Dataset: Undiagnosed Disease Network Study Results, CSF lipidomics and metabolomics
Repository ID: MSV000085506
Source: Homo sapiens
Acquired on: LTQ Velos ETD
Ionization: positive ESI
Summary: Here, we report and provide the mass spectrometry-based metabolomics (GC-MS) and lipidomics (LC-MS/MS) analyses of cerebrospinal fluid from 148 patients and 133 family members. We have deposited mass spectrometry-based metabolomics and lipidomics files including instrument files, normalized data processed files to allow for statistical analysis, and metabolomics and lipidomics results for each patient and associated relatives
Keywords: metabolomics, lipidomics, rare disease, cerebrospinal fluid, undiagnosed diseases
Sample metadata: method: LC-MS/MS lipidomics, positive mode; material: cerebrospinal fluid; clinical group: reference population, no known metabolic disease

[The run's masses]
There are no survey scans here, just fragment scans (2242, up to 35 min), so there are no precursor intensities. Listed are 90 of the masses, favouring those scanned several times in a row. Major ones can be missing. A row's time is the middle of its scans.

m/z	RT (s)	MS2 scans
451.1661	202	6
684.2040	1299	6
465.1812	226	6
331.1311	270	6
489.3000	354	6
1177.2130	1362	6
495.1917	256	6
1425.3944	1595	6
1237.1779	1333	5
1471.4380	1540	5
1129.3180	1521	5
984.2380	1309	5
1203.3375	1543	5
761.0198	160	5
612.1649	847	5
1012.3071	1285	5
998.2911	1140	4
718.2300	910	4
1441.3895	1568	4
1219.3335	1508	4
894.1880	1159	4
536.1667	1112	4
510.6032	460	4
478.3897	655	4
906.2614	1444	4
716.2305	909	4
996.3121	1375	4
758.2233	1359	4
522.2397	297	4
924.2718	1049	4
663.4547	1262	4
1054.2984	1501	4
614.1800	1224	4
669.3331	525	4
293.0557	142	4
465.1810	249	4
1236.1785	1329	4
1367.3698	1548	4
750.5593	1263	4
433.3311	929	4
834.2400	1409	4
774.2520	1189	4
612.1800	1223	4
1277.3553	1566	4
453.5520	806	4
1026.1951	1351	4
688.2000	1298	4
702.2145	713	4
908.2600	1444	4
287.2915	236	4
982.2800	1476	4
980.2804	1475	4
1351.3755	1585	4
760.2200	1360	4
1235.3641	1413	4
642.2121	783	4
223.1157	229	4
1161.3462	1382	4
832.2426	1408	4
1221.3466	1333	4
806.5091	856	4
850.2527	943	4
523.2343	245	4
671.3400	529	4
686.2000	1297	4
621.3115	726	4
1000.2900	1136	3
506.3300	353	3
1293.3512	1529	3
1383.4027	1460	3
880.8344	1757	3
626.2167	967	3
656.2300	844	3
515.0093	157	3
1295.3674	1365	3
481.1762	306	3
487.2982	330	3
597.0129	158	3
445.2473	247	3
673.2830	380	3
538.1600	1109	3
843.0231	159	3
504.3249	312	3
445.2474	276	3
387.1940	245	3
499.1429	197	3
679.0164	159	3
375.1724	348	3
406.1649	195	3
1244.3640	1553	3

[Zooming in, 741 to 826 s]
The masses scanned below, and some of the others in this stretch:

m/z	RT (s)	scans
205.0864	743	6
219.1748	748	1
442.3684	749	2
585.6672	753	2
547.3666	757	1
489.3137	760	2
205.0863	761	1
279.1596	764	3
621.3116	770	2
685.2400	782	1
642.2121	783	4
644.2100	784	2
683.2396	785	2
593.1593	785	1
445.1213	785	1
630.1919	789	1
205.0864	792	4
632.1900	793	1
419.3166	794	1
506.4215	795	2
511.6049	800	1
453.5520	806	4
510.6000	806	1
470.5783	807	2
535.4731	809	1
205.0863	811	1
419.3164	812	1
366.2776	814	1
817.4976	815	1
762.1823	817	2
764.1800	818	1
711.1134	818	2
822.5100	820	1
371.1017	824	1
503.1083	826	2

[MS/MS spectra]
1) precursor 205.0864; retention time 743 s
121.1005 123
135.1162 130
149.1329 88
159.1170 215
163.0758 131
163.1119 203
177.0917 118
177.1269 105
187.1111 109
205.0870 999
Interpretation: Tentative composition C12H13O3+. This scan alone may not settle the call.

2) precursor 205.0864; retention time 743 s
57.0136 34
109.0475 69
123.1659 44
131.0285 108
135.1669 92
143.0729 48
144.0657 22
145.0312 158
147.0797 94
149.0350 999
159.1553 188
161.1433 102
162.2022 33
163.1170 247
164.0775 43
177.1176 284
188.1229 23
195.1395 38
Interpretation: Ion formula C12H13O3+; adduct and structure open. This scan alone may not settle the call. Some main peaks are unassigned, so the spectrum may be mixed.

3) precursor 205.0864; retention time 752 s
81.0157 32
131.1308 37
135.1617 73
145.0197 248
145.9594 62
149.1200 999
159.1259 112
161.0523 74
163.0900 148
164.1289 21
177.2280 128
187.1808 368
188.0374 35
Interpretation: Ion formula C12H13O3+; adduct and structure open. This scan alone may not settle the call. Some main peaks are unassigned, so the spectrum may be mixed.

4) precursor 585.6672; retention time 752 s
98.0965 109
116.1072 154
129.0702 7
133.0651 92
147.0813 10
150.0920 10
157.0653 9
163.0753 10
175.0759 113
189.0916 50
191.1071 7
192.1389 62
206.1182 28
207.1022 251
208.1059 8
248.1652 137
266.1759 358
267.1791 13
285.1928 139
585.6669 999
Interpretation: Low-mass fragments fit 116.1072 C6H14NO+, 98.0965 C6H12N+. Formula: undetermined. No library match.

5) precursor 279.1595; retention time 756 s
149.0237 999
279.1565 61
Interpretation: Likely formula C16H22O4 ([M+H]+, ion C16H23O4+). Confidence 0.84.
Fragment ions:
- 279.1565: C16H23O4+ precursor
- 149.0237: C8H5O3+

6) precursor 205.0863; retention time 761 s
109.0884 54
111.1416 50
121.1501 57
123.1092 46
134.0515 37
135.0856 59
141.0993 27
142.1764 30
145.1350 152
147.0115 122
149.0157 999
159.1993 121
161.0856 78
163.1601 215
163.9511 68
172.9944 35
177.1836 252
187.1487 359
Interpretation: Tentative composition C12H13O3+. This scan alone may not settle the call. Some main peaks are unassigned, so the spectrum may be mixed.

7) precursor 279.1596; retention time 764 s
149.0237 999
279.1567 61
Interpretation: Likely formula C16H22O4 ([M+H]+, ion C16H23O4+). This scan alone may not settle the call. Confidence 0.74.
Ranked candidates for C16H22O4 [M+H]+:
- Dibutyl phthalate, CCCCOC(=O)c1ccccc1C(=O)OCCCC: 0.27
- Diisobutyl phthalate, CC(C)COC(=O)c1ccccc1C(=O)OCC(C)C: 0.07
- Octyl hydrogen phthalate, CCCCCCCCOC(=O)c1ccccc1C(=O)O: 0.06
- other: 0.60
Fragment ions:
- 279.1567: C16H23O4+ precursor
- 149.0237: C8H5O3+

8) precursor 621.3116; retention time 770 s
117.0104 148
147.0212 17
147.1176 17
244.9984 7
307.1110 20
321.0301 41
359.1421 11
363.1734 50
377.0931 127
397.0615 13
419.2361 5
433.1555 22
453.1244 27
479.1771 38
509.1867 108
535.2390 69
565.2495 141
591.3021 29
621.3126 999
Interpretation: Likely formula C33H50O7P2 ([M+H]+, ion C33H51O7P2+). This scan alone may not settle the call. Confidence 0.85.
Ranked candidates for C33H50O7P2 [M+H]+:
- CC(C)(C)c1ccc(OP2OCC3(CO2)COP(=O)(Oc2ccc(C(C)(C)C)cc2C(C)(C)C)OC3)c(C(C)(C)C)c1: 0.29
- CC(C)(C)c1ccc(OP2(=O)OCC3(CO2)COP(=O)(c2ccc(C(C)(C)C)cc2C(C)(C)C)OC3)c(C(C)(C)C)c1 (in silico): 0.03
- other: 0.68
Fragment ions:
- 621.3126: C33H51O7P2+ precursor
- 591.3021: C32H49O6P2+ loss of CH2O
- 565.2495: C29H43O7P2+ loss of C4H8
- 535.2390: C28H41O6P2+ loss of C5H10O
- 509.1867: C25H35O7P2+
- 479.1771: C24H33O6P2+
- 453.1244: C21H27O7P2+
- 433.1555: C19H31O7P2+
- 397.0615: C17H19O7P2+
- 377.0931: C15H23O7P2+
- 363.1734: C20H28O4P+
- 359.1421: C20H24O4P+
- 321.0301: C11H15O7P2+
- 244.9984: C5H11O7P2+
- 147.1176: C11H15+
- 147.0212: C5H8O3P+

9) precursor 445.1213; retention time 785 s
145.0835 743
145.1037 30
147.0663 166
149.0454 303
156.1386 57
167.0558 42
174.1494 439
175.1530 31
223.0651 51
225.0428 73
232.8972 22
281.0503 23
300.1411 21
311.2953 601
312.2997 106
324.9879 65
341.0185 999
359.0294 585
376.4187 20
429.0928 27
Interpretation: Likely siloxane background ion. Confidence 0.95.

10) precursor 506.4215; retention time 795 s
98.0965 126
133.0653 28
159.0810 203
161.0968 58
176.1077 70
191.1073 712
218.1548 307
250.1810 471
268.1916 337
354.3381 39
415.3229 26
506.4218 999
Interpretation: Tentative composition C31H56NO4+. Confidence 0.70.
Fragment ions:
- 506.4218: C31H56NO4+ precursor
- 354.3381: C22H44NO2+
- 268.1916: C15H26NO3+
- 250.1810: C15H24NO2+
- 218.1548: C14H20NO+
- 191.1073: C12H15O2+
- 176.1077: C11H14NO+
- 161.0968: C11H13O+
- 159.0810: C11H11O+
- 98.0965: C6H12N+

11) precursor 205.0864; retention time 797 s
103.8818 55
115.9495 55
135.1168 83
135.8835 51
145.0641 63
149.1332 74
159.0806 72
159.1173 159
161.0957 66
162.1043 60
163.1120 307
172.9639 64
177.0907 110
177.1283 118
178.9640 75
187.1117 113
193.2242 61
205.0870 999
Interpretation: Tentative composition C12H13O3+. This scan alone may not settle the call.

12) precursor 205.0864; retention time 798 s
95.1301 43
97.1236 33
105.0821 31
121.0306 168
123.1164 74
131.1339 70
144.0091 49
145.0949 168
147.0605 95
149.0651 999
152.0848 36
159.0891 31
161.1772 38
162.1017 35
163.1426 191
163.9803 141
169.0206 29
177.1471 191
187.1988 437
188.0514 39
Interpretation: Tentative composition C12H13O3+. This scan alone may not settle the call. Some main peaks are unassigned, so the spectrum may be mixed.

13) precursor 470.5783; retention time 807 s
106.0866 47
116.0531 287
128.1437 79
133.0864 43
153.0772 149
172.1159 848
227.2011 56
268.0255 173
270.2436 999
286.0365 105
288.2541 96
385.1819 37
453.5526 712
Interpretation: Neutral losses: NH3 to 453.5526. Low-mass fragments fit 153.0772 C6H9N4O+, 128.1437 C8H18N+. Formula: undetermined. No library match.

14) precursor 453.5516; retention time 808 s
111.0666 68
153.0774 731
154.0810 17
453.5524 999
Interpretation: Low-mass fragments fit 153.0774 C6H9N4O+, 111.0666 C4H7N4+. Formula: undetermined. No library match.

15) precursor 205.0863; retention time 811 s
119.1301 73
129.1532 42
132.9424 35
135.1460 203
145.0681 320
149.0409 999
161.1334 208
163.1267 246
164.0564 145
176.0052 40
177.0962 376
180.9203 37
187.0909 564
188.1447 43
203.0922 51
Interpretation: Tentative composition C12H13O3+. This scan alone may not settle the call. Some main peaks are unassigned, so the spectrum may be mixed.

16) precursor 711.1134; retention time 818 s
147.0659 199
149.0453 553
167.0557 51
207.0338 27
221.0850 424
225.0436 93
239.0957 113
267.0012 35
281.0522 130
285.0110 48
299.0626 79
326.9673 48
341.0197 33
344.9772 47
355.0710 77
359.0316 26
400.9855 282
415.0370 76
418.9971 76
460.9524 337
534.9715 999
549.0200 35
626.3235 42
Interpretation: Likely siloxane background ion. Confidence 0.95.

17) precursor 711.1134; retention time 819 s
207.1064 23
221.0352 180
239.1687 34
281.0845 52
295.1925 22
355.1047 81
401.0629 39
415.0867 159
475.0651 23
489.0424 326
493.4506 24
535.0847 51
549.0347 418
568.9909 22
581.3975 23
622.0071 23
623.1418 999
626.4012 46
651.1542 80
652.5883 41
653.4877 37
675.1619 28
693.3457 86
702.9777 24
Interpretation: Likely siloxane background ion. This scan alone may not settle the call. Confidence 0.93.

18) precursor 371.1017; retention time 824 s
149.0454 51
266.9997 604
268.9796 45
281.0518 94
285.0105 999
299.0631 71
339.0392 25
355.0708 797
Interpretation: Likely siloxane background ion. This scan alone may not settle the call. Confidence 0.93.

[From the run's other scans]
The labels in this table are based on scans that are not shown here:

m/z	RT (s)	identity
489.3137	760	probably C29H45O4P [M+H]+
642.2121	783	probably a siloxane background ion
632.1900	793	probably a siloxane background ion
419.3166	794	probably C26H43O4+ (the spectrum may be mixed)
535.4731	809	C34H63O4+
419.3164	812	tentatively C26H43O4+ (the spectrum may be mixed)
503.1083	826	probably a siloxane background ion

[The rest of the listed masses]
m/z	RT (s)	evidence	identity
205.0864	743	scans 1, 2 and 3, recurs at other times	tentatively C12H13O3+ (perhaps background, or a peak's tail)
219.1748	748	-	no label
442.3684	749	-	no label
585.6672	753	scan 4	no label
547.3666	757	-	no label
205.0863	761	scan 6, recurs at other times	tentatively C12H13O3+ (the spectrum may be mixed) (perhaps background, or a peak's tail)
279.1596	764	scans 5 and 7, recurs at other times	probably C16H22O4 [M+H]+ (perhaps background, or a peak's tail)
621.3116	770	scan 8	probably C33H50O7P2 [M+H]+
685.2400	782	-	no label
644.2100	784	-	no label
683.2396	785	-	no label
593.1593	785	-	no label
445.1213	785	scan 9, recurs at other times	probably a siloxane background ion (perhaps background, or a peak's tail)
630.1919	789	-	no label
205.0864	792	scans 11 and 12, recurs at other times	tentatively C12H13O3+ (perhaps background, or a peak's tail)
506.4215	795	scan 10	tentatively C31H56NO4+
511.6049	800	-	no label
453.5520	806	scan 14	no label
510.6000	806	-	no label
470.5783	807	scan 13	no label
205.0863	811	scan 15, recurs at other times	tentatively C12H13O3+ (the spectrum may be mixed) (perhaps background, or a peak's tail)
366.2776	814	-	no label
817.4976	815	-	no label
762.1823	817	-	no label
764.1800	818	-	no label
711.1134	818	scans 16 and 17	probably a siloxane background ion
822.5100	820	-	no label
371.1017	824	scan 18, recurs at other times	probably a siloxane background ion (perhaps background, or a peak's tail)